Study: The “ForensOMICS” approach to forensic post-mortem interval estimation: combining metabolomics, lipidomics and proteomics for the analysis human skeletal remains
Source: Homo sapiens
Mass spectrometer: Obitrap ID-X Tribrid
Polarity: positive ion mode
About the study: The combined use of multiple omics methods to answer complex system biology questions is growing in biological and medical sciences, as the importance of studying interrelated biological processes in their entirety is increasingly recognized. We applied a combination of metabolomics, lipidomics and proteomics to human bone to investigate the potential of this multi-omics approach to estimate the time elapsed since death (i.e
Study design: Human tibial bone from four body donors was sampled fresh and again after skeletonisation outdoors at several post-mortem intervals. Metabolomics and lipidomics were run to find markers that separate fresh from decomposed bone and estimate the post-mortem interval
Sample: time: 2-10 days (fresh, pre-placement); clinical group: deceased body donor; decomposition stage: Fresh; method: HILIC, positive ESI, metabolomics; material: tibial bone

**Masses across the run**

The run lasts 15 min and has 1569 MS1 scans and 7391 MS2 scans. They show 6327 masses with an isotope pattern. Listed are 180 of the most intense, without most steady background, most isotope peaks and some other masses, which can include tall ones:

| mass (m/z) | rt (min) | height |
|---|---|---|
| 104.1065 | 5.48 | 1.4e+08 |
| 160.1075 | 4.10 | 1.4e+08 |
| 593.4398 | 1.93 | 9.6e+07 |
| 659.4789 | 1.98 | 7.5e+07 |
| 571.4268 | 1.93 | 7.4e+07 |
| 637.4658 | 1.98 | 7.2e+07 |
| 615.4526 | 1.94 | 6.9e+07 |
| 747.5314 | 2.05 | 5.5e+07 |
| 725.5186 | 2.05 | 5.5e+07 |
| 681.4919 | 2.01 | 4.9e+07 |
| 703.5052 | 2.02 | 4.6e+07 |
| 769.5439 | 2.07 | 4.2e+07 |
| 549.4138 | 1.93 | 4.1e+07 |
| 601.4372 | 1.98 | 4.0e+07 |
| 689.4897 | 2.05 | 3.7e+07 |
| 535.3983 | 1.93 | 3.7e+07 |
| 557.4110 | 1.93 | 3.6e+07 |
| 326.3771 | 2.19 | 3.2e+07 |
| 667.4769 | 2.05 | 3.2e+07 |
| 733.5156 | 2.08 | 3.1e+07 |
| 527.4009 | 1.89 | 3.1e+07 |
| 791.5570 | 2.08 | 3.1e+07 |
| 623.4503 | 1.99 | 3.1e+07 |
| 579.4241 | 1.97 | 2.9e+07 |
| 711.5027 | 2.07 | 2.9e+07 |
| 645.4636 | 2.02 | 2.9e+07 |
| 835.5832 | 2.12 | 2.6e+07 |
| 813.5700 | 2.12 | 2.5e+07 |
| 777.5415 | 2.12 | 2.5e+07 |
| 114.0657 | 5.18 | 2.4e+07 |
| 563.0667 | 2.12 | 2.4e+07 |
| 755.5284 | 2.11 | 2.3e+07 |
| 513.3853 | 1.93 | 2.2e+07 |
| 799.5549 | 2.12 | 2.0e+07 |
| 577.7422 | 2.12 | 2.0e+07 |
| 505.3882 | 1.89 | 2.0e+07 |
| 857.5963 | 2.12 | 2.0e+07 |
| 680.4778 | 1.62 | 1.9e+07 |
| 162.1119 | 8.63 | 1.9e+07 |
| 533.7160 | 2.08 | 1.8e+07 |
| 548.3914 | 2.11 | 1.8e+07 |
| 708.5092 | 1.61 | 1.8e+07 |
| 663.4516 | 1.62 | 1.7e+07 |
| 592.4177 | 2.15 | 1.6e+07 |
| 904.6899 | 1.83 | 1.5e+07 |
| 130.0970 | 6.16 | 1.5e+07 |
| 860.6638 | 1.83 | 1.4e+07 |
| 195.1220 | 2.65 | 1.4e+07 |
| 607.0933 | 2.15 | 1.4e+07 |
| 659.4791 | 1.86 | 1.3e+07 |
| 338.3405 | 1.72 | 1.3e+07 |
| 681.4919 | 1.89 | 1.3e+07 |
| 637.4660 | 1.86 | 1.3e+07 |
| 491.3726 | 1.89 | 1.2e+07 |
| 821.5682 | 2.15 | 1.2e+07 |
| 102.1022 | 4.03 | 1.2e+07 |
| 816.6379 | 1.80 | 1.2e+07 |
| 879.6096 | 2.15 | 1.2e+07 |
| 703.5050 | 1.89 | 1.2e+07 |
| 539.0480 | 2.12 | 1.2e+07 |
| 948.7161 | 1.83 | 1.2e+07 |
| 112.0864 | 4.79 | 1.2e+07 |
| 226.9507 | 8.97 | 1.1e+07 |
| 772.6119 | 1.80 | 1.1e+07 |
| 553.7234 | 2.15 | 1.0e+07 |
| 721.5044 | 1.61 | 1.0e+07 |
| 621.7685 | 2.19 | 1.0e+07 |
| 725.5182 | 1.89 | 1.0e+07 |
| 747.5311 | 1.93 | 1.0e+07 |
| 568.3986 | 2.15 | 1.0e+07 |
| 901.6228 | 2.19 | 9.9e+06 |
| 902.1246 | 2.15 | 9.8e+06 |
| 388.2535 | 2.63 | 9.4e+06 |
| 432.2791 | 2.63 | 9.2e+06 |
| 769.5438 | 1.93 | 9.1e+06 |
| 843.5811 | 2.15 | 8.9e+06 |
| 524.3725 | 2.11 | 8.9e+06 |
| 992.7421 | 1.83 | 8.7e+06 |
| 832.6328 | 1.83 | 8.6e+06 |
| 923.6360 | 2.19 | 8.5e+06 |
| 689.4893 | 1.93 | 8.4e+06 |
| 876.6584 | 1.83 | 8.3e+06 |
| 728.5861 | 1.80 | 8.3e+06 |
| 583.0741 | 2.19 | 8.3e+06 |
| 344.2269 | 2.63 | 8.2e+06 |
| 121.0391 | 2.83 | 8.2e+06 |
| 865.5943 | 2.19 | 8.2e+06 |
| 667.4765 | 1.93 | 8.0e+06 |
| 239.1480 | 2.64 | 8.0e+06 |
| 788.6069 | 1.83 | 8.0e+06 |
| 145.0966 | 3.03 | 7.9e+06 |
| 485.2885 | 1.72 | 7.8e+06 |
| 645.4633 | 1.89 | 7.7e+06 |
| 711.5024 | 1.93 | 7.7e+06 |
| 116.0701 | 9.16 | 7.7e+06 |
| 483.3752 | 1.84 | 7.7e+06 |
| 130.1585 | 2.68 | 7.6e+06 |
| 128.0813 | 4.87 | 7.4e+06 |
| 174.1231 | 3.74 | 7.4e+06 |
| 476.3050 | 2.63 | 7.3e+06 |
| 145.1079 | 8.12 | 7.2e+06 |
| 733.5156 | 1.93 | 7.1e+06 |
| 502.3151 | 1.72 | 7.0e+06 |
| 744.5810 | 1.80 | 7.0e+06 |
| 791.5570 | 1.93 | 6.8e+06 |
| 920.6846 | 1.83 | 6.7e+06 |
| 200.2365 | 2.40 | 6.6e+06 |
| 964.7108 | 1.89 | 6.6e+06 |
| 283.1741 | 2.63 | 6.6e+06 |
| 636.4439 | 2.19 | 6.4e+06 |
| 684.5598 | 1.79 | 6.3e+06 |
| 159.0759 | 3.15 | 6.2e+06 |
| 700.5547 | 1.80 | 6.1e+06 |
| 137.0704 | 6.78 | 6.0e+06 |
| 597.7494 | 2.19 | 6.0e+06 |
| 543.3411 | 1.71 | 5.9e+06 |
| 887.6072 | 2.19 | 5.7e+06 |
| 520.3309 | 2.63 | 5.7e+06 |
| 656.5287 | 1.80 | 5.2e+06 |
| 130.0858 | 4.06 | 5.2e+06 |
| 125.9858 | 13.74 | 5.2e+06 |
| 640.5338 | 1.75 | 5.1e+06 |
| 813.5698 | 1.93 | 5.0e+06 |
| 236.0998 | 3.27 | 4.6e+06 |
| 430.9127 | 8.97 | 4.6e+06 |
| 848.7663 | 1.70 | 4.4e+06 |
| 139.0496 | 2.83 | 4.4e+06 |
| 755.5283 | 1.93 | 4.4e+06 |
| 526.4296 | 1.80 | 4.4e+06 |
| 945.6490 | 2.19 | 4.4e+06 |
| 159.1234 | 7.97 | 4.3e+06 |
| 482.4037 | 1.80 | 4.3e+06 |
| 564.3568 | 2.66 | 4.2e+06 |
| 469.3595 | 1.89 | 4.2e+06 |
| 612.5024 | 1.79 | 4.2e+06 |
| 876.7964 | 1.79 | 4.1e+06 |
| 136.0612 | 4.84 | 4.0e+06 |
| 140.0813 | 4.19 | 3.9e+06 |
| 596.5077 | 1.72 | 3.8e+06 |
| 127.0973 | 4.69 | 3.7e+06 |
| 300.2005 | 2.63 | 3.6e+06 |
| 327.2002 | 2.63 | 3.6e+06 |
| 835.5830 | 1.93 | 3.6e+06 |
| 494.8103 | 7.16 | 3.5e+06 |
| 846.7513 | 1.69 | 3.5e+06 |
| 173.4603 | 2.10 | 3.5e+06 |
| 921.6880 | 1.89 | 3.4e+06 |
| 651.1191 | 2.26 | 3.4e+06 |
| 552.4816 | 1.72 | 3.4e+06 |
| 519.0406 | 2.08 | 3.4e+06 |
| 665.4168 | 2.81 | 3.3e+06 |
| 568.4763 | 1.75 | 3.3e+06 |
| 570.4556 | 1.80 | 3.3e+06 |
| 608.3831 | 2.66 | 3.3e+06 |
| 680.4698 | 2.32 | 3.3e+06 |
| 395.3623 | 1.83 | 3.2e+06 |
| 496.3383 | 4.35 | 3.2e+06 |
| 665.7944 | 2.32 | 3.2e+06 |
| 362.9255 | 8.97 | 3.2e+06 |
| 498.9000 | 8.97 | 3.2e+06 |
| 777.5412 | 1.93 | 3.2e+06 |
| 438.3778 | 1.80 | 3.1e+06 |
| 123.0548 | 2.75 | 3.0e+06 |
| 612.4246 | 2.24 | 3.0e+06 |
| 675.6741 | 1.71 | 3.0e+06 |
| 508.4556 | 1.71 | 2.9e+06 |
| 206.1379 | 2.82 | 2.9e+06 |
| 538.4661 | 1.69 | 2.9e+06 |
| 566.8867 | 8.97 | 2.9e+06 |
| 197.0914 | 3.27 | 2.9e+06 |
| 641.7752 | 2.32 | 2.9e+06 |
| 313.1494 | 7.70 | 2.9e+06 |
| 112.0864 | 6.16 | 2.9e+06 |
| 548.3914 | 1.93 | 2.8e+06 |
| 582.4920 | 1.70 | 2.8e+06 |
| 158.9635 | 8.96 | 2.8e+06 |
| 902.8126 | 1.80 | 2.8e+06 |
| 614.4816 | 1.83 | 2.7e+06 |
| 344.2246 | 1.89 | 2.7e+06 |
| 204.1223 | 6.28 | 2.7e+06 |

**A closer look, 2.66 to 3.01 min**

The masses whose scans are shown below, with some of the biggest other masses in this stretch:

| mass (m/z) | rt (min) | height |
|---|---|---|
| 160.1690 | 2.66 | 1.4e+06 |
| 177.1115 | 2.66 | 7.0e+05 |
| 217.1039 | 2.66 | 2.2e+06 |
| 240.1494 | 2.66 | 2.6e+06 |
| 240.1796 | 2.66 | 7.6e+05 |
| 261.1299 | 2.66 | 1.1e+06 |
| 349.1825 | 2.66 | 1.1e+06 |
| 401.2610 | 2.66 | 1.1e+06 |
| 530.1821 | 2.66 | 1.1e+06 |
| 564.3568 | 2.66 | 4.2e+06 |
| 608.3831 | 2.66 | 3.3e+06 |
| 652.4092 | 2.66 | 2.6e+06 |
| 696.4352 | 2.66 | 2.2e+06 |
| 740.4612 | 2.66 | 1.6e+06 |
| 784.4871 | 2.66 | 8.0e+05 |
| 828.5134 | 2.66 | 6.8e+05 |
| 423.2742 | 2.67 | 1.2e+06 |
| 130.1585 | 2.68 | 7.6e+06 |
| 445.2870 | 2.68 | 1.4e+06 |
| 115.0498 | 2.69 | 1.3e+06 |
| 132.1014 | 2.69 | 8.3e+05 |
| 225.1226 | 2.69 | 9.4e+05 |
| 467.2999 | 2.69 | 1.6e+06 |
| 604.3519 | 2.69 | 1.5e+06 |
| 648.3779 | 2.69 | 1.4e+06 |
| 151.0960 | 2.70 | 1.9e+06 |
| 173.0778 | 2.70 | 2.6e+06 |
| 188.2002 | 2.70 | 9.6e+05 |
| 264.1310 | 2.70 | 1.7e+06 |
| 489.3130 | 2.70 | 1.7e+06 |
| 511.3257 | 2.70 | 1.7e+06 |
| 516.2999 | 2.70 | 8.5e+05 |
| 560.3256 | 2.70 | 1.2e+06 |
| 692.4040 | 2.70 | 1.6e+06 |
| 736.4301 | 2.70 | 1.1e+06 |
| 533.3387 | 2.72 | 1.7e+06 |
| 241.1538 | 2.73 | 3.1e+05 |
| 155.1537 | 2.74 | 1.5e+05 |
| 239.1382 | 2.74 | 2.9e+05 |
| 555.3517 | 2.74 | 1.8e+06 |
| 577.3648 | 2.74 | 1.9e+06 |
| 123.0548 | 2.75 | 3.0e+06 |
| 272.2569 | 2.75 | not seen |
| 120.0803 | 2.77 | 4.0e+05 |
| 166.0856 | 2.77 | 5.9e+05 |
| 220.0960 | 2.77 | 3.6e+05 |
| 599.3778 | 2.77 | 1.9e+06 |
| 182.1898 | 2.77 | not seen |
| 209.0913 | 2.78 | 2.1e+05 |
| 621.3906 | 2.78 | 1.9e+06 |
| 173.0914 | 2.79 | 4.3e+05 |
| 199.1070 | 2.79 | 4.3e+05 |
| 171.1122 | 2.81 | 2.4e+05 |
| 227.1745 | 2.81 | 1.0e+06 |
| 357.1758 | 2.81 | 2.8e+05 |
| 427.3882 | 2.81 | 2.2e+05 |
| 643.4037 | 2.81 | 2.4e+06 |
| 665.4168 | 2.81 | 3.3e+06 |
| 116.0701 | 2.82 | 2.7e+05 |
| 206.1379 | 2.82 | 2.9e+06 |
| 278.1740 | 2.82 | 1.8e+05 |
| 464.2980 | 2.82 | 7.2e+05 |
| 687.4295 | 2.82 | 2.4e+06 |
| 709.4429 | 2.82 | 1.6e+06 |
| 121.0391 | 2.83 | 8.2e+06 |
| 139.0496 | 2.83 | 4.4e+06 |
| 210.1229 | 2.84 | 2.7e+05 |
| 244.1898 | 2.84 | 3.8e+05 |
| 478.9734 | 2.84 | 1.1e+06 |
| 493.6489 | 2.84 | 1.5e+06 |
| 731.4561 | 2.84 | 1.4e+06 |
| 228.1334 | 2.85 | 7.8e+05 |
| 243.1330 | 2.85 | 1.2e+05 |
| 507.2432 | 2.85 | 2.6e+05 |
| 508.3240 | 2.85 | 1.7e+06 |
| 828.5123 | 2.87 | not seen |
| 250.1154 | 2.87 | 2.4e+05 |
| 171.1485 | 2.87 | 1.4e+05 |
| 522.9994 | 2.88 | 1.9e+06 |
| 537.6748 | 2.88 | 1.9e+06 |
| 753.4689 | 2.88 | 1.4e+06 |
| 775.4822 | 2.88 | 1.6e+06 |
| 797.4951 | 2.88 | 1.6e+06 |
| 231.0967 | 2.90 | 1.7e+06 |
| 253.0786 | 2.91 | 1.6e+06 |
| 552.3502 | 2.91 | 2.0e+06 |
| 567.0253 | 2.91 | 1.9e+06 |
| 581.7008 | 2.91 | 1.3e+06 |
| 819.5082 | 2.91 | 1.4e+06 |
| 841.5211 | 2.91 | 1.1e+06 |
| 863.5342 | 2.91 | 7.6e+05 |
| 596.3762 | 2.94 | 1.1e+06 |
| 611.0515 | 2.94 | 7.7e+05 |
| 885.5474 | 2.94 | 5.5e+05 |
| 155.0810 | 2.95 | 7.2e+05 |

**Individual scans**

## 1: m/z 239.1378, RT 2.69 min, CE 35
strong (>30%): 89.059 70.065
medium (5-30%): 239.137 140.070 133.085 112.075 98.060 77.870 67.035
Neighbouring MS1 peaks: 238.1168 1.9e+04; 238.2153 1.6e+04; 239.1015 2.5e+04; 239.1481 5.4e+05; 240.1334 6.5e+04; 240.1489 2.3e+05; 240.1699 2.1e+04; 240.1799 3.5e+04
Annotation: Formula: undetermined. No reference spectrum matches. The spectrum may be mixed.

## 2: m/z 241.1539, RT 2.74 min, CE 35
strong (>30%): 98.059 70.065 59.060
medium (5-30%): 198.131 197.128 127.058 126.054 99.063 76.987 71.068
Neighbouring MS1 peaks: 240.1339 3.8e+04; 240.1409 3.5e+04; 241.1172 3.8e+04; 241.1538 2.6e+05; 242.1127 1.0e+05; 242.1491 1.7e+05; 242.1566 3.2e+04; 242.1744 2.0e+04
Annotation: Likely formula C12H20N2O3 ([M+H]+, ion C12H21N2O3+). Likely class: Carboxylic acids and derivatives.
Chance of each structure for C12H20N2O3 [M+H]+: 39% CC(=O)C(NC(=O)CN1CCCC1=O)C(C)C; 61% not listed
Peak formulas, by exact mass: 59.060 C2H7N2+ loss of C10H14O3; 70.065 C4H8N+ loss of C8H13NO3; 98.059 C5H8NO+ loss of C7H13NO2; 126.054 C6H8NO2+ loss of C6H13NO; 197.128 C10H17N2O2+ loss of C2H4O

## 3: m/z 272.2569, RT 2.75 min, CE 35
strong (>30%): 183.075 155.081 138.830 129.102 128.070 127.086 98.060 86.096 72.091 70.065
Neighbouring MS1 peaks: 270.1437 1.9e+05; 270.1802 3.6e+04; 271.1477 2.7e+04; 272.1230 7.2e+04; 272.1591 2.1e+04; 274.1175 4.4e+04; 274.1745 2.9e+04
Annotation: The ion is C16H34NO2+. A better scan would help confirm this.

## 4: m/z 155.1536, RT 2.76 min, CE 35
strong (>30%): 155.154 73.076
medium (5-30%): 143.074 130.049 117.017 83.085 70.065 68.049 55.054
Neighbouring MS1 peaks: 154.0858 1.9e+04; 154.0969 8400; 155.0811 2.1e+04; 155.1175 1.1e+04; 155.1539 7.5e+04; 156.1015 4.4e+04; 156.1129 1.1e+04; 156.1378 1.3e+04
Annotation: Likely formula C9H18N2 ([M+H]+, ion C9H19N2+).
Peak formulas, by exact mass: 55.054 C4H7+ loss of C5H12N2; 68.049 C4H6N+ loss of C5H13N; 70.065 C4H8N+ loss of C5H11N; 73.076 C3H9N2+ loss of C6H10; 83.085 C6H11+ loss of C3H8N2; 155.154 C9H19N2+ precursor

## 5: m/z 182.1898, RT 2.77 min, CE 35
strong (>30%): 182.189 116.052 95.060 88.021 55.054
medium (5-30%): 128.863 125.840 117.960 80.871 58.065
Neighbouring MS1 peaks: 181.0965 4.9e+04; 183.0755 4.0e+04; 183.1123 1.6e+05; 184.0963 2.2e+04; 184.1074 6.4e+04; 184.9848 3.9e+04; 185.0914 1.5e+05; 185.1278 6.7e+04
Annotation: Likely formula C12H23N ([M+H]+, ion C12H24N+). Much of the strong signal is not assigned to this ion.

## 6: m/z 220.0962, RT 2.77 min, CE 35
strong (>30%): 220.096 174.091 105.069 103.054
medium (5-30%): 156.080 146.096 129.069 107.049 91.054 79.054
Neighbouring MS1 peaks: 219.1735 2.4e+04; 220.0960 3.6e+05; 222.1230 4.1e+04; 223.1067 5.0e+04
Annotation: The ion is C12H14NO3+. Likely class: Carboxylic acids and derivatives.
Peak formulas, by exact mass: 79.054 C6H7+ loss of C6H7NO3; 91.054 C7H7+ loss of C5H7NO3; 103.054 C8H7+ loss of C4H7NO3; 105.069 C8H9+ loss of C4H5NO3; 107.049 C7H7O+ loss of C5H7NO2; 129.069 C10H9+ loss of C2H5NO3; 146.096 C10H12N+ loss of C2H2O3; 156.080 C11H10N+ loss of CH2O2 + H2O; 174.091 C11H12NO+ loss of CH2O2; 220.096 C12H14NO3+ precursor

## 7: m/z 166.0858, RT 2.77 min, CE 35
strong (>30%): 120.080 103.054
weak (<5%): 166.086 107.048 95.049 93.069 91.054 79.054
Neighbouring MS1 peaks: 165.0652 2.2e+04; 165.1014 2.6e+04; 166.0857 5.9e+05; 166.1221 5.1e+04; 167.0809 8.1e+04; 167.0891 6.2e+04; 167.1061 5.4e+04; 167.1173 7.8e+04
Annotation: [M+H]+ of Phenylalanine (C9H11NO2); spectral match. NC(Cc1ccccc1)C(=O)O.
Peak formulas, by exact mass: 79.054 C6H7+ (*c1ccccc1); 91.054 C7H7+ benzyl/tropylium; 93.069 C7H9+ (*Cc1ccccc1); 95.049 C6H7O+ loss of C3H5NO; 103.054 C8H7+ loss of CH5NO2; 107.048 C7H7O+ loss of C2H5NO; 120.080 C8H10N+ phenylalanine immonium; 166.086 C9H12NO2+ precursor

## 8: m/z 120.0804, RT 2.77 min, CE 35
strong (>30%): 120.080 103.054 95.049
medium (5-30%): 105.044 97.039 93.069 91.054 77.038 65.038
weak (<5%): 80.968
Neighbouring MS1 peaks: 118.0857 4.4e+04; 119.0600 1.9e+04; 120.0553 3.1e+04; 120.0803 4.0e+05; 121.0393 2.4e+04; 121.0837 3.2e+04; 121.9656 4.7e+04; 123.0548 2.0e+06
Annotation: Appears at about the same time as scan 7, whose fragments include this mass, so it may be a piece formed before the scan. Going by this scan only: The ion is C8H10N+. Possibly formed in the source.
Peak formulas, by exact mass: 65.038 C5H5+ loss of C3H5N; 77.038 C6H5+ loss of C2H5N; 91.054 C7H7+ loss of CH3N; 93.069 C7H9+ loss of HCN; 103.054 C8H7+ loss of NH3; 120.080 C8H10N+ precursor

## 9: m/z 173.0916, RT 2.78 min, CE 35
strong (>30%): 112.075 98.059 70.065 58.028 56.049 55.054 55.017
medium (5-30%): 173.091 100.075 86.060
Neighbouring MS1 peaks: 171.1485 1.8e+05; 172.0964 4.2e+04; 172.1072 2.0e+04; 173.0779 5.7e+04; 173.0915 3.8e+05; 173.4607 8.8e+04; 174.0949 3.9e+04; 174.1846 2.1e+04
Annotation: The ion is C7H13N2O3+.
Peak formulas, by exact mass: 55.017 C3H3O+ loss of C4H10N2O2; 55.054 C4H7+ loss of C3H6N2O3; 56.049 C3H6N+ loss of C4H7NO3; 58.028 C2H4NO+ loss of C5H9NO2; 70.065 C4H8N+ loss of C3H5NO3; 86.060 C4H8NO+ loss of C3H5NO2; 98.059 C5H8NO+ loss of C2H5NO2; 100.075 C5H10NO+ loss of C2H3NO2; 112.075 C6H10NO+ loss of CH3NO2; 173.091 C7H13N2O3+ precursor

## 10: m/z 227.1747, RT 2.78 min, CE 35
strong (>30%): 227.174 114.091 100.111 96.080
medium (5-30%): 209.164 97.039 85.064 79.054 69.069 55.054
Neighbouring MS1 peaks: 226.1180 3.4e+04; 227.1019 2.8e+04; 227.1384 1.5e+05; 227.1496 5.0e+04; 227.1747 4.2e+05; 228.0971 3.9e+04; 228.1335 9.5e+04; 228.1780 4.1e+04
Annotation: The ion is C12H23N2O2+.
Peak formulas, by exact mass: 55.054 C4H7+ loss of C8H16N2O2; 69.069 C5H9+ loss of C7H14N2O2; 79.054 C6H7+ loss of C6H16N2O2; 85.064 C5H9O+ loss of C7H14N2O; 96.080 C6H10N+ loss of C6H13NO2; 97.039 C4H5N2O+ loss of C8H18O; 100.111 C6H14N+ loss of C6H9NO2; 114.091 C6H12NO+ loss of C6H11NO; 209.164 C12H21N2O+ loss of H2O; 227.174 C12H23N2O2+ precursor

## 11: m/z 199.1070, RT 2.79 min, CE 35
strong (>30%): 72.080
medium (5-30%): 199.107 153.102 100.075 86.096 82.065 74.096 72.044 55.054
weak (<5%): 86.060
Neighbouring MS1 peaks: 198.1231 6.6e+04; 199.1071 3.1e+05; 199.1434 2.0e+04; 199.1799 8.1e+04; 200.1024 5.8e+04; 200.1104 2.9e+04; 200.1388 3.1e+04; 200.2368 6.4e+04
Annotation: The ion is C9H15N2O3+.
Peak formulas, by exact mass: 55.054 C4H7+ loss of C5H8N2O3; 72.044 C3H6NO+ loss of C6H9NO2; 72.080 C4H10N+ loss of C5H5NO3; 74.096 C4H12N+ loss of C5H3NO3; 82.065 C5H8N+ loss of C4H7NO3; 86.096 C5H12N+ loss of C4H3NO3; 100.075 C5H10NO+ loss of C4H5NO2; 153.102 C8H13N2O+ loss of CH2O2; 199.107 C9H15N2O3+ precursor

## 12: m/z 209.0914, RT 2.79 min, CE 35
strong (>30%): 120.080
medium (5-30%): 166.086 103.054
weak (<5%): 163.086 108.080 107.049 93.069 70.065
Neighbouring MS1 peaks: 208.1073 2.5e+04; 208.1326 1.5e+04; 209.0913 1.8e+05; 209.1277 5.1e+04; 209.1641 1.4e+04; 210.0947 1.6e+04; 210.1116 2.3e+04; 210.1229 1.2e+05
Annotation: [M+H]+ of C10H12N2O3; best candidate, uncertain: N-carbamoylphenylalanine, NC(=O)NC(Cc1ccccc1)C(=O)O. Likely class: Carboxylic acids and derivatives.
Chance of each structure for C10H12N2O3 [M+H]+: 66% N-carbamoylphenylalanine, NC(=O)NC(Cc1ccccc1)C(=O)O; 34% not listed
Peak formulas, by exact mass: 103.054 C8H7+ loss of C2H6N2O3; 120.080 C8H10N+ loss of C2H3NO3; 166.086 C9H12NO2+ loss of HNCO

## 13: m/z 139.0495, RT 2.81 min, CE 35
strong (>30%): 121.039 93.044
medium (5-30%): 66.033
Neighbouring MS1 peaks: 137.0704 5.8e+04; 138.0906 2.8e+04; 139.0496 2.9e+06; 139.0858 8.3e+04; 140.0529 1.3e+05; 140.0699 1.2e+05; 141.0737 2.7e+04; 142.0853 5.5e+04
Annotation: Likely formula C6H6N2O2 ([M+H]+, ion C6H7N2O2+).
Chance of each structure for C6H6N2O2 [M+H]+: 24% Urocanic acid, O=C(O)C=Cc1cnc[nH]1; 9% 2-aminonicotinic acid, Nc1ncccc1C(=O)O; 67% not listed
Peak formulas, by exact mass: 66.033 C4H4N+ loss of C2H3NO2; 93.044 C5H5N2+ loss of CH2O2; 121.039 C6H5N2O+ loss of H2O

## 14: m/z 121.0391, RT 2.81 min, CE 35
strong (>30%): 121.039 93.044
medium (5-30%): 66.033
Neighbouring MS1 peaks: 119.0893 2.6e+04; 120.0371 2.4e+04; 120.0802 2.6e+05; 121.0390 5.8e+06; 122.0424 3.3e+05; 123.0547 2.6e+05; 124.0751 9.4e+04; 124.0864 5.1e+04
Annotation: Elutes with scan 13, and together they fit one molecule, C6H6N2O2, as [M+H]+ there and [M+H-H2O]+ here. So this ion is probably C6H5N2O+.
Peak formulas, by exact mass: 66.033 C4H4N+ loss of C2HNO; 93.044 C5H5N2+ loss of CO; 121.039 C6H5N2O+ precursor

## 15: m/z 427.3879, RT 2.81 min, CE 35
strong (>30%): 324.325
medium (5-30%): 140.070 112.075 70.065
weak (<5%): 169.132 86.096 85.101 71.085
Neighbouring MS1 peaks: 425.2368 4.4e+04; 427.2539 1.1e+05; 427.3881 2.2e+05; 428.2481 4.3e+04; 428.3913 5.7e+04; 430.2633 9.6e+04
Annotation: Tentatively carboxymethyl-dimethyl-[3-(octadecanoylamino)propyl]azanium, CCCCCCCCCCCCCCCCCC(=O)NCCC[N+](C)(C)CC(=O)[O-] or a related isomer (C25H50N2O3, [M+H]+).
Peak formulas, by exact mass: 70.065 C4H8N+; 112.075 C6H10NO+; 140.070 C7H10NO2+; 324.325 C21H42NO+ loss of C4H9NO2

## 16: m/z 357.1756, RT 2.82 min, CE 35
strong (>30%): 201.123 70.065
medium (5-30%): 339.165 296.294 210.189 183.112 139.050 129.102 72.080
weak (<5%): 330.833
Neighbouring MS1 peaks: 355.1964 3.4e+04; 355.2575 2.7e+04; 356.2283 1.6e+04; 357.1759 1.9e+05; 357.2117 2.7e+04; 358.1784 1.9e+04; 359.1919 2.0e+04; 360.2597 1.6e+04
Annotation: Tentative composition C15H25N4O6+.
Peak formulas, by exact mass: 70.065 C4H8N+; 72.080 C4H10N+; 129.102 C6H13N2O+; 139.050 C6H7N2O2+; 183.112 C9H15N2O2+ loss of C6H10N2O4; 201.123 C9H17N2O3+ loss of C6H8N2O3; 339.165 C15H23N4O5+ loss of H2O

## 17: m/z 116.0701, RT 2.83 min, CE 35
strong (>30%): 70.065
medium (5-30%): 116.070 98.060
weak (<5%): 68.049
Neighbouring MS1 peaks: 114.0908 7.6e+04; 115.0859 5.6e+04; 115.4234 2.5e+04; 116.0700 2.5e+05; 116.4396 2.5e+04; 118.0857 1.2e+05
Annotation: The ion is C5H10NO2+.
Peak formulas, by exact mass: 70.065 C4H8N+ loss of CH2O2; 98.060 C5H8NO+ loss of H2O; 116.070 C5H10NO2+ precursor

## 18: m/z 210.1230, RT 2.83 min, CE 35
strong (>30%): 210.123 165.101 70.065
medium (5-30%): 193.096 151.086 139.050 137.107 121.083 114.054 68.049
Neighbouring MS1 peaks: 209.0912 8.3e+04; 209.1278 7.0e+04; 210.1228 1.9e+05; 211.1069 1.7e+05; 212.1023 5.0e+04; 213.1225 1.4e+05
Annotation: The ion is C10H16N3O2+.
Peak formulas, by exact mass: 68.049 C4H6N+ loss of C6H10N2O2; 70.065 C4H8N+ loss of C6H8N2O2; 114.054 C5H8NO2+ loss of C5H8N2; 137.107 C8H13N2+ loss of C2H3NO2; 139.050 C6H7N2O2+ loss of C4H9N; 151.086 C8H11N2O+ loss of C2H5NO; 165.101 C9H13N2O+ loss of CH3NO; 193.096 C10H13N2O2+ loss of NH3; 210.123 C10H16N3O2+ precursor

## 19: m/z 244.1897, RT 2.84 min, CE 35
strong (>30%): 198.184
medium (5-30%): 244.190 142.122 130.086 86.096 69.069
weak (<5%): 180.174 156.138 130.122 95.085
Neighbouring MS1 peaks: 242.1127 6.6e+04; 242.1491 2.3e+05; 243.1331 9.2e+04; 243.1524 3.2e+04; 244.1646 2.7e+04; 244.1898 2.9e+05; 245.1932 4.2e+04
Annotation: Likely formula C13H25NO3 ([M+H]+, ion C13H26NO3+).
Peak formulas, by exact mass: 69.069 C5H9+ loss of C8H17NO3; 86.096 C5H12N+ loss of C8H14O3; 95.085 C7H11+ loss of C6H15NO3; 130.086 C6H12NO2+ loss of C7H14O; 130.122 C7H16NO+ loss of C6H10O2; 142.122 C8H16NO+ loss of C5H10O2; 198.184 C12H24NO+ loss of CH2O2; 244.190 C13H26NO3+ precursor

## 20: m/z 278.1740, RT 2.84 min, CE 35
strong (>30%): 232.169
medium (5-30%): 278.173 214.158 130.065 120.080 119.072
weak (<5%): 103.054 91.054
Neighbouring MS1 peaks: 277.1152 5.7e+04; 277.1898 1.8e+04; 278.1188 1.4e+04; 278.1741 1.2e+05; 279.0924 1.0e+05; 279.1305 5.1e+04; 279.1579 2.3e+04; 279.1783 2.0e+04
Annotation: Likely formula C16H23NO3 ([M+H]+, ion C16H24NO3+). Likely class: Carboxylic acids and derivatives.
Chance of each structure for C16H23NO3 [M+H]+: 18% CCCCCC(=O)CNC(Cc1ccccc1)C(=O)O (in silico); 82% not listed
Peak formulas, by exact mass: 91.054 C7H7+ loss of C9H17NO3; 119.072 C8H9N+•; 120.080 C8H10N+ loss of C8H14O3; 130.065 C9H8N+ loss of C7H16O3; 214.158 C15H20N+ loss of CH2O2 + H2O; 232.169 C15H22NO+ loss of CH2O2; 278.173 C16H24NO3+ precursor

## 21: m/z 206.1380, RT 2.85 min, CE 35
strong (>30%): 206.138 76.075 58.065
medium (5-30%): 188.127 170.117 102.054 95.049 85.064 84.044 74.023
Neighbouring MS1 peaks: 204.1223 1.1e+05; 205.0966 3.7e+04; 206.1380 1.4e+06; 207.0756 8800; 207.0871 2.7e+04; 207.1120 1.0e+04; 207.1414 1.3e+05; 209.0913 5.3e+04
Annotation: [M+H]+ of Dexpanthenol (C9H19NO4); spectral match. CC(C)(CO)C(O)C(=O)NCCCO.
Peak formulas, by exact mass: 58.065 C3H8N+ loss of C6H12O4; 74.023 C2H4NO2+ loss of C7H16O2; 76.075 C3H10NO+ loss of C6H10O3; 84.044 C4H6NO+; 85.064 C5H9O+ loss of C4H11NO3; 95.049 C6H7O+; 102.054 C4H8NO2+ (*C(=O)NCCCO); 170.117 C9H16NO2+ loss of 2 H2O; 188.127 C9H18NO3+ loss of H2O; 206.138 C9H20NO4+ precursor

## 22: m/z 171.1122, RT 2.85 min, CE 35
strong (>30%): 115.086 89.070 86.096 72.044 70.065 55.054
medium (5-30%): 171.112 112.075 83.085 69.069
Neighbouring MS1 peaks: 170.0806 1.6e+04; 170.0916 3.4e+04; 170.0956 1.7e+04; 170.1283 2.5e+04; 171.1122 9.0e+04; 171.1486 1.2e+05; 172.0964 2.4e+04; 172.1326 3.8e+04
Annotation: The ion is C8H15N2O2+.
Peak formulas, by exact mass: 55.054 C4H7+ loss of C4H8N2O2; 69.069 C5H9+ loss of C3H6N2O2; 70.065 C4H8N+ loss of C4H7NO2; 72.044 C3H6NO+ loss of C5H9NO; 83.085 C6H11+ loss of C2H4N2O2; 86.096 C5H12N+ loss of C3H3NO2; 89.070 C3H9N2O+ loss of C5H6O; 112.075 C6H10NO+ loss of C2H5NO; 115.086 C5H11N2O+ loss of C3H4O; 171.112 C8H15N2O2+ precursor

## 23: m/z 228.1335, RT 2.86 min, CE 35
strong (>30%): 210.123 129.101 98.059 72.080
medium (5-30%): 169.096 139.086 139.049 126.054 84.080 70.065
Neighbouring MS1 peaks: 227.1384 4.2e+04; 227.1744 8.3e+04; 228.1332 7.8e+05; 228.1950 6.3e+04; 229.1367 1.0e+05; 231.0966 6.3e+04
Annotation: The ion is C10H18N3O3+.
Peak formulas, by exact mass: 70.065 C4H8N+ loss of C6H10N2O3; 72.080 C4H10N+ loss of C6H8N2O3; 84.080 C5H10N+ loss of C5H8N2O3; 98.059 C5H8NO+ loss of C5H10N2O2; 126.054 C6H8NO2+ loss of C4H10N2O; 129.101 C6H13N2O+ loss of C4H5NO2; 139.049 C6H7N2O2+ loss of C4H11NO; 139.086 C7H11N2O+ loss of C3H7NO2; 169.096 C8H13N2O2+ loss of C2H5NO; 210.123 C10H16N3O2+ loss of H2O

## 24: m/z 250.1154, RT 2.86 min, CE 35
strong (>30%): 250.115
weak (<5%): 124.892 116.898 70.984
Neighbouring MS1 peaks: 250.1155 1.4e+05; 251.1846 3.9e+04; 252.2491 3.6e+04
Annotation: The ion is C10H17N3NaO3+. This ion alone may not settle the call.

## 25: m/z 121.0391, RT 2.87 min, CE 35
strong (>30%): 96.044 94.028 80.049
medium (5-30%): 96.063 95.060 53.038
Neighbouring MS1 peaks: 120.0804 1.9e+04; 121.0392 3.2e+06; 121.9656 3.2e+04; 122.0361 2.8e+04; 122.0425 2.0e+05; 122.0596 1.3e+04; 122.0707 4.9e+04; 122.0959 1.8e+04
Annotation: Appears at about the same time as scan 13, and together they fit one molecule, C6H6N2O2, as [M+H]+ there and [M+H-H2O]+ here. So this ion is probably C6H5N2O+.

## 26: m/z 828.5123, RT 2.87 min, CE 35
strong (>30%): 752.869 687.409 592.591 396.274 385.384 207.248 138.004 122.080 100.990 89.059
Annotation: Tentative composition C36H78NO19+. A better scan would help confirm this.

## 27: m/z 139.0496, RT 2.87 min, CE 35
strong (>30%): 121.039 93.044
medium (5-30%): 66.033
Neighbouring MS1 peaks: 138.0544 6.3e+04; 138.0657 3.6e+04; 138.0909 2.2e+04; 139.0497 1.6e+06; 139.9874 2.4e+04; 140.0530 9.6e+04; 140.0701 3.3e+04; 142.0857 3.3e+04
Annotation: Likely Urocanic acid, O=C(O)C=Cc1cnc[nH]1 or a close isomer (C6H6N2O2, [M+H]+). Likely class: Azoles.
Chance of each structure for C6H6N2O2 [M+H]+: 20% Urocanic acid, O=C(O)C=Cc1cnc[nH]1; 80% not listed
Peak formulas, by exact mass: 66.033 C4H4N+ loss of C2H3NO2; 93.044 C5H5N2+ loss of CH2O2; 121.039 C6H5N2O+ loss of H2O

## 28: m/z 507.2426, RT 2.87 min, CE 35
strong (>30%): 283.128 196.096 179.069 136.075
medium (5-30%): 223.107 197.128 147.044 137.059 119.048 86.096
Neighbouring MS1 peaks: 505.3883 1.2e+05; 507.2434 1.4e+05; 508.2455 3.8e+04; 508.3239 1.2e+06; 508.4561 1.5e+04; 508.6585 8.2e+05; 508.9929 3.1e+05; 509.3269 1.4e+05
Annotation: Likely formula C24H34N4O8 ([M+H]+, ion C24H35N4O8+).
Chance of each structure for C24H34N4O8 [M+H]+: 7% COC(=O)C(Cc1ccc(O)cc1)NC(=O)C(CO)NC(=O)C(CC(C)C)NC(=O)C1CCC(=O)N1 (in silico); 4% CCC(C)C(NC(=O)C1CCC(=O)N1)C(=O)NC(CO)C(=O)NC(Cc1ccc(O)cc1)C(=O)OC (in silico); 89% not listed
Peak formulas, by exact mass: 86.096 C5H12N+; 119.048 C8H7O+; 136.075 C8H10NO+; 137.059 C8H9O2+; 147.044 C9H7O2+; 179.069 C10H11O3+; 196.096 C10H14NO3+; 197.128 C10H17N2O2+; 223.107 C11H15N2O3+; 283.128 C13H19N2O5+

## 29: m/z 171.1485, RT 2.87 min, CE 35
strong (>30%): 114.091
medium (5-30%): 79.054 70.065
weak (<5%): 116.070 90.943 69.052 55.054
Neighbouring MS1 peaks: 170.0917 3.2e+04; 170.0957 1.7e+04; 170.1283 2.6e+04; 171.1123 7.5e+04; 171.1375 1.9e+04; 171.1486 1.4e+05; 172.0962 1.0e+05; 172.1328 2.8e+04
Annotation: Likely formula C9H18N2O ([M+H]+, ion C9H19N2O+).
Peak formulas, by exact mass: 70.065 C4H8N+ loss of C5H11NO; 79.054 C6H7+; 114.091 C6H12NO+ loss of C3H7N

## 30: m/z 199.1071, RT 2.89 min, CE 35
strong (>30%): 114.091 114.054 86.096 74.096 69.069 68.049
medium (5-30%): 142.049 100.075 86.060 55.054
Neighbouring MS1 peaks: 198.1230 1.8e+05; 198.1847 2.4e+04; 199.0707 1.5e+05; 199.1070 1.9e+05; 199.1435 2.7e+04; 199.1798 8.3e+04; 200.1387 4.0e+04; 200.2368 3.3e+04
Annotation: Likely formula C9H14N2O3 ([M+H]+, ion C9H15N2O3+). The spectrum may be mixed.
Peak formulas, by exact mass: 55.054 C4H7+ loss of C5H8N2O3; 68.049 C4H6N+ loss of C5H9NO3; 69.069 C5H9+ loss of C4H6N2O3; 74.096 C4H12N+ loss of C5H3NO3; 86.060 C4H8NO+ loss of C5H7NO2; 86.096 C5H12N+ loss of C4H3NO3; 100.075 C5H10NO+ loss of C4H5NO2; 114.054 C5H8NO2+ loss of C4H7NO; 114.091 C6H12NO+ loss of C3H3NO2; 142.049 C6H8NO3+ loss of C3H7N

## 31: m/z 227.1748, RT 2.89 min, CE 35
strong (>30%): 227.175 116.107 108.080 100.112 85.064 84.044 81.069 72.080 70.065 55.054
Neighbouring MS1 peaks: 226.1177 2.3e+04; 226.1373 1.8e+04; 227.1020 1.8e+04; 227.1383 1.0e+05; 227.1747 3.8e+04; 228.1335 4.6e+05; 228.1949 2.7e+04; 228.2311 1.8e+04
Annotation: Tentative composition C12H23N2O2+. The spectrum may be mixed.
Peak formulas, by exact mass: 55.054 C4H7+ loss of C8H16N2O2; 70.065 C4H8N+ loss of C8H15NO2; 72.080 C4H10N+ loss of C8H13NO2; 81.069 C6H9+ loss of C6H14N2O2; 84.044 C4H6NO+ loss of C8H17NO; 85.064 C5H9O+ loss of C7H14N2O; 100.112 C6H14N+ loss of C6H9NO2; 108.080 C7H10N+ loss of C5H13NO2; 116.107 C6H14NO+ loss of C6H9NO; 227.175 C12H23N2O2+ precursor

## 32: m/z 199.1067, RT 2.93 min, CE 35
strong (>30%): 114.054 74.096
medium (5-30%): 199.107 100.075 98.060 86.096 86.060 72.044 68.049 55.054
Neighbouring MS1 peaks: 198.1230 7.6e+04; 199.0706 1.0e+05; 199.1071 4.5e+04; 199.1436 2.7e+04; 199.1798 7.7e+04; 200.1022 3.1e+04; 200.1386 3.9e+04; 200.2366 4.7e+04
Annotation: Likely formula C9H14N2O3 ([M+H]+, ion C9H15N2O3+). The spectrum may be mixed.
Peak formulas, by exact mass: 55.054 C4H7+ loss of C5H8N2O3; 68.049 C4H6N+ loss of C5H9NO3; 72.044 C3H6NO+ loss of C6H9NO2; 74.096 C4H12N+ loss of C5H3NO3; 86.060 C4H8NO+ loss of C5H7NO2; 86.096 C5H12N+ loss of C4H3NO3; 98.060 C5H8NO+ loss of C4H7NO2; 100.075 C5H10NO+ loss of C4H5NO2; 114.054 C5H8NO2+ loss of C4H7NO; 199.107 C9H15N2O3+ precursor

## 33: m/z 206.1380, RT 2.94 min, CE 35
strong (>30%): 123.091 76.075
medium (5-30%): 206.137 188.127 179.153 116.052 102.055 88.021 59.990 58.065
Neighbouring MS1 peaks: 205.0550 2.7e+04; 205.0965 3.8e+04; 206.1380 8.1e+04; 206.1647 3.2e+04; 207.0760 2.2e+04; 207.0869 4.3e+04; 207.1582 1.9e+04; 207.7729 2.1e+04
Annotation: [M+H]+ of C9H19NO4; best candidate, uncertain: Dexpanthenol, CC(C)(CO)C(O)C(=O)NCCCO. A better scan would help confirm this.
Chance of each structure for C9H19NO4 [M+H]+: 66% Dexpanthenol, CC(C)(CO)C(O)C(=O)NCCCO; 34% not listed
Peak formulas, by exact mass: 58.065 C3H8N+ loss of C6H12O4; 76.075 C3H10NO+ loss of C6H10O3; 102.055 C4H8NO2+ loss of C5H12O2; 188.127 C9H18NO3+ loss of H2O; 206.137 C9H20NO4+ precursor

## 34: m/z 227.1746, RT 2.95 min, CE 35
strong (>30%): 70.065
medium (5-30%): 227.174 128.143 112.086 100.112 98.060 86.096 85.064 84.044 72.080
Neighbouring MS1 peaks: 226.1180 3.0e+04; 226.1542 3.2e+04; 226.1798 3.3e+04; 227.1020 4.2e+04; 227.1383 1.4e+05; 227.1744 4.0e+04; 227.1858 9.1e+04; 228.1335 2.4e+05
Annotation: Likely formula C12H22N2O2 ([M+H]+, ion C12H23N2O2+). The spectrum may be mixed.
Peak formulas, by exact mass: 70.065 C4H8N+ loss of C8H15NO2; 72.080 C4H10N+ loss of C8H13NO2; 84.044 C4H6NO+ loss of C8H17NO; 85.064 C5H9O+ loss of C7H14N2O; 86.096 C5H12N+ loss of C7H11NO2; 98.060 C5H8NO+ loss of C7H15NO; 100.112 C6H14N+ loss of C6H9NO2; 128.143 C8H18N+ loss of C4H5NO2; 227.174 C12H23N2O2+ precursor

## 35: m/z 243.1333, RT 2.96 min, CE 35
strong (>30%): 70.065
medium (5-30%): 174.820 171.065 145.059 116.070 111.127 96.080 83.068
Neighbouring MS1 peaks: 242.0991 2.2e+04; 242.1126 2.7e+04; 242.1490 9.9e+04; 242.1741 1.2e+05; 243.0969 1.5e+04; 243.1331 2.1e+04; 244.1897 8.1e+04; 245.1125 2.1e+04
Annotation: Tentative composition C11H19N2O4+.
Peak formulas, by exact mass: 70.065 C4H8N+ loss of C7H11NO4; 96.080 C6H10N+ loss of C5H9NO4; 116.070 C5H10NO2+ loss of C6H9NO2; 145.059 C5H9N2O3+ loss of C6H10O; 171.065 C8H11O4+ loss of C3H8N2

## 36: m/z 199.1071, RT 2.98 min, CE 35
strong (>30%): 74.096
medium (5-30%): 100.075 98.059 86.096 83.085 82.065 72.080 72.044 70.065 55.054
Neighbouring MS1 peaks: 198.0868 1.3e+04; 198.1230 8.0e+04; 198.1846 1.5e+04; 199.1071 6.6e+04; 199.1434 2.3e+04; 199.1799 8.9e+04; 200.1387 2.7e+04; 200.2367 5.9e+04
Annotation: Likely formula C9H14N2O3 ([M+H]+, ion C9H15N2O3+). The spectrum may be mixed.
Peak formulas, by exact mass: 55.054 C4H7+ loss of C5H8N2O3; 70.065 C4H8N+ loss of C5H7NO3; 72.044 C3H6NO+ loss of C6H9NO2; 72.080 C4H10N+ loss of C5H5NO3; 74.096 C4H12N+ loss of C5H3NO3; 82.065 C5H8N+ loss of C4H7NO3; 83.085 C6H11+ loss of C3H4N2O3; 86.096 C5H12N+ loss of C4H3NO3; 98.059 C5H8NO+ loss of C4H7NO2; 100.075 C5H10NO+ loss of C4H5NO2

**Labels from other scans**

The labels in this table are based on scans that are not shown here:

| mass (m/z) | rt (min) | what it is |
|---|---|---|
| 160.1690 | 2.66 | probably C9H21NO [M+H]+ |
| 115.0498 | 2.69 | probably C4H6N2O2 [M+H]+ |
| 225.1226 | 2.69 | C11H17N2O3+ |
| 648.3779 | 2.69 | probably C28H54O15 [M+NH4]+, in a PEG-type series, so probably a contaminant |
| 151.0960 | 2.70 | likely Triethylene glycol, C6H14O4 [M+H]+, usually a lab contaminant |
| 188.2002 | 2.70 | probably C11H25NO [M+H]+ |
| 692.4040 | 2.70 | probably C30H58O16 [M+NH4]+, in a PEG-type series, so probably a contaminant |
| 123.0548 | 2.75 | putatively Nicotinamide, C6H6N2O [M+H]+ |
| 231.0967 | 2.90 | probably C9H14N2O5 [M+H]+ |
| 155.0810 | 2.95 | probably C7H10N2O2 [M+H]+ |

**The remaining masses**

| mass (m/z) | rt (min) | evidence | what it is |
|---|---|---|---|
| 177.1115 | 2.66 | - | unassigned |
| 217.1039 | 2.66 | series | probably an ethoxylated polymer, in a series 44.026 Da apart in neutral mass |
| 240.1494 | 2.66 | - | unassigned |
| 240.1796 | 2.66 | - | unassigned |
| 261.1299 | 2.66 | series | probably an ethoxylated polymer, in a series 44.026 Da apart in neutral mass |
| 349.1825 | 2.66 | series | probably an ethoxylated polymer, in a series 44.026 Da apart in neutral mass |
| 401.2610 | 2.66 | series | probably an ethoxylated polymer, in a series 44.026 Da apart in neutral mass |
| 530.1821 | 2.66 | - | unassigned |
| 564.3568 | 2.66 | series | probably an ethoxylated polymer, in a series 44.026 Da apart in neutral mass |
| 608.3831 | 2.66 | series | probably an ethoxylated polymer, in a series 44.026 Da apart in neutral mass |
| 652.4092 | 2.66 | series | probably an ethoxylated polymer, in a series 44.026 Da apart in neutral mass |
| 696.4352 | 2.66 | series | probably an ethoxylated polymer, in a series 44.026 Da apart in neutral mass |
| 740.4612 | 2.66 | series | probably an ethoxylated polymer, in a series 44.026 Da apart in neutral mass |
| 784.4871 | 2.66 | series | probably an ethoxylated polymer, in a series 44.026 Da apart in neutral mass |
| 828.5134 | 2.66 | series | probably an ethoxylated polymer, in a series 44.026 Da apart in neutral mass |
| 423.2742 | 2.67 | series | probably an ethoxylated polymer, in a series 44.026 Da apart in neutral mass |
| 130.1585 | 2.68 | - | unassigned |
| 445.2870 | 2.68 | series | probably an ethoxylated polymer, in a series 44.026 Da apart in neutral mass |
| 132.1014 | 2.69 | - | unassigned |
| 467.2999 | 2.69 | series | probably an ethoxylated polymer, in a series 44.026 Da apart in neutral mass |
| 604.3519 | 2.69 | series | probably an ethoxylated polymer, in a series 44.026 Da apart in neutral mass |
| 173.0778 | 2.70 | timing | probably [M+Na]+ of the molecule that gives 151.0960 (likely Triethylene glycol), usually a lab contaminant |
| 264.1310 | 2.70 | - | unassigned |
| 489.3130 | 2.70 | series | probably an ethoxylated polymer, in a series 44.026 Da apart in neutral mass |
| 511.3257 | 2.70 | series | probably an ethoxylated polymer, in a series 44.026 Da apart in neutral mass |
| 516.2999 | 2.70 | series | probably an ethoxylated polymer, in a series 44.026 Da apart in neutral mass |
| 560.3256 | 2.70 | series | probably an ethoxylated polymer, in a series 44.026 Da apart in neutral mass |
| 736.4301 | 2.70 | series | probably an ethoxylated polymer, in a series 44.026 Da apart in neutral mass |
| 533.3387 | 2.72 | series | probably an ethoxylated polymer, in a series 44.026 Da apart in neutral mass |
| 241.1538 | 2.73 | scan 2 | probably C12H20N2O3 [M+H]+ |
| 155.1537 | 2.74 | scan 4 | probably C9H18N2 [M+H]+ |
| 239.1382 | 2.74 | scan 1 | unassigned |
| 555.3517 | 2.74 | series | probably an ethoxylated polymer, in a series 44.026 Da apart in neutral mass |
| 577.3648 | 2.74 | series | probably an ethoxylated polymer, in a series 44.026 Da apart in neutral mass |
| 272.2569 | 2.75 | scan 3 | probably C16H34NO2+ (not in the survey scan, so doubtful) |
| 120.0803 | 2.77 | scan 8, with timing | C8H10N+, probably an in-source fragment of the molecule that gives 166.0856 (putatively Phenylalanine) |
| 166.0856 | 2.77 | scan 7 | putatively Phenylalanine, C9H11NO2 [M+H]+ |
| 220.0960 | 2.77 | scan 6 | C12H14NO3+ |
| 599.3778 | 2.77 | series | probably an ethoxylated polymer, in a series 44.026 Da apart in neutral mass |
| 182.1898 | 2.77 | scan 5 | probably C12H23N [M+H]+ (the spectrum may be mixed) (not in the survey scan, so doubtful) |
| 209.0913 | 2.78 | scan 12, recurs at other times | tentatively N-carbamoylphenylalanine, C10H12N2O3 [M+H]+ (perhaps background, or a peak's tail) |
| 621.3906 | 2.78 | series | probably an ethoxylated polymer, in a series 44.026 Da apart in neutral mass |
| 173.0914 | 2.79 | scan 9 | C7H13N2O3+ |
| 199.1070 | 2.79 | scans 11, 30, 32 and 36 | probably C9H14N2O3 [M+H]+ (the spectrum may be mixed) |
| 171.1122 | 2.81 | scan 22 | C8H15N2O2+ |
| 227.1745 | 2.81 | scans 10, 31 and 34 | probably C12H22N2O2 [M+H]+ (the spectrum may be mixed) |
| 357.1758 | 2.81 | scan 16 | tentatively C15H25N4O6+ |
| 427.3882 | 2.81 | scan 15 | tentatively carboxymethyl-dimethyl-[3-(octadecanoylamino)propyl]azanium or an isomer, C25H50N2O3 [M+H]+, usually a lab contaminant |
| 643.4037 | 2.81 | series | probably an ethoxylated polymer, in a series 44.026 Da apart in neutral mass |
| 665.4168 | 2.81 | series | probably an ethoxylated polymer, in a series 44.026 Da apart in neutral mass |
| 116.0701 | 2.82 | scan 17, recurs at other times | C5H10NO2+ (perhaps background, or a peak's tail) |
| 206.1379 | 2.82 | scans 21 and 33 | putatively Dexpanthenol, C9H19NO4 [M+H]+ |
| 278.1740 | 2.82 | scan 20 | probably C16H23NO3 [M+H]+ |
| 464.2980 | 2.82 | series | probably an ethoxylated polymer, in a series 44.026 Da apart in neutral mass |
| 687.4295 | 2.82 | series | probably an ethoxylated polymer, in a series 44.026 Da apart in neutral mass |
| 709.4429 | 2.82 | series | probably an ethoxylated polymer, in a series 44.026 Da apart in neutral mass |
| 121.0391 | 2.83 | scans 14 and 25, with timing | probably [M+H-H2O]+ of the molecule that gives 139.0496 (likely Urocanic acid or an isomer) |
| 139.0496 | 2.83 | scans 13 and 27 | likely Urocanic acid or an isomer, C6H6N2O2 [M+H]+ |
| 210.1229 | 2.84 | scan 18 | C10H16N3O2+ |
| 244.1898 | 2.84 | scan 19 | probably C13H25NO3 [M+H]+ |
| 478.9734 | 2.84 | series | probably an ethoxylated polymer, in a series 44.026 Da apart in neutral mass |
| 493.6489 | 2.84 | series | probably an ethoxylated polymer, in a series 44.026 Da apart in neutral mass |
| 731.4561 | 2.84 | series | probably an ethoxylated polymer, in a series 44.026 Da apart in neutral mass |
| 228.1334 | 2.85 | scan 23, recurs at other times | C10H18N3O3+ (perhaps background, or a peak's tail) |
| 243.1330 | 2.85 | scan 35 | tentatively C11H19N2O4+ |
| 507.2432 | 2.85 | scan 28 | probably C24H34N4O8 [M+H]+ |
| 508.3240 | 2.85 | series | probably an ethoxylated polymer, in a series 44.026 Da apart in neutral mass |
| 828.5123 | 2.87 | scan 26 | tentatively C36H78NO19+ (not in the survey scan, so doubtful) |
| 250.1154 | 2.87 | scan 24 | probably C10H17N3NaO3+ |
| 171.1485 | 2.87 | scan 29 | probably C9H18N2O [M+H]+ |
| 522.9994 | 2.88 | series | probably an ethoxylated polymer, in a series 44.026 Da apart in neutral mass |
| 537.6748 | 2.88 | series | probably an ethoxylated polymer, in a series 44.026 Da apart in neutral mass |
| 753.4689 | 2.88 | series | probably an ethoxylated polymer, in a series 44.026 Da apart in neutral mass |
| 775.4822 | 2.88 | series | probably an ethoxylated polymer, in a series 44.026 Da apart in neutral mass |
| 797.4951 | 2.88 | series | probably an ethoxylated polymer, in a series 44.026 Da apart in neutral mass |
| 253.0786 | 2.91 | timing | probably [M+Na]+ of the molecule that gives 231.0967 (C9H14N2O5) |
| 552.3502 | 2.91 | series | probably an ethoxylated polymer, in a series 44.026 Da apart in neutral mass |
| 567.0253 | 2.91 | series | probably an ethoxylated polymer, in a series 44.026 Da apart in neutral mass |
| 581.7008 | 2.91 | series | probably an ethoxylated polymer, in a series 44.026 Da apart in neutral mass |
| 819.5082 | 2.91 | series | probably an ethoxylated polymer, in a series 44.026 Da apart in neutral mass |
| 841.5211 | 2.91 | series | probably an ethoxylated polymer, in a series 44.026 Da apart in neutral mass |
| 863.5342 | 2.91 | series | probably an ethoxylated polymer, in a series 44.026 Da apart in neutral mass |
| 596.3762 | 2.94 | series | probably an ethoxylated polymer, in a series 44.026 Da apart in neutral mass |
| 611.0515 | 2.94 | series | probably an ethoxylated polymer, in a series 44.026 Da apart in neutral mass |
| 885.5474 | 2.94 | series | probably an ethoxylated polymer, in a series 44.026 Da apart in neutral mass |

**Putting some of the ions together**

- At 2.70 min, 2 masses probably come from one molecule, likely Triethylene glycol (C6H14O4), usually a lab contaminant: 151.0960 [M+H]+ and 173.0778 [M+Na]+.
- At 2.77 min, 2 masses probably come from one molecule, putatively Phenylalanine (C9H11NO2): 166.0856 [M+H]+ and 120.0803 fragment.
- At 2.83 min, 2 masses probably come from one molecule, likely Urocanic acid or an isomer (C6H6N2O2): 139.0496 [M+H]+ and 121.0391 [M+H-H2O]+.
- At 2.90 min, 2 masses probably come from one molecule, C9H14N2O5: 231.0967 [M+H]+ and 253.0786 [M+Na]+.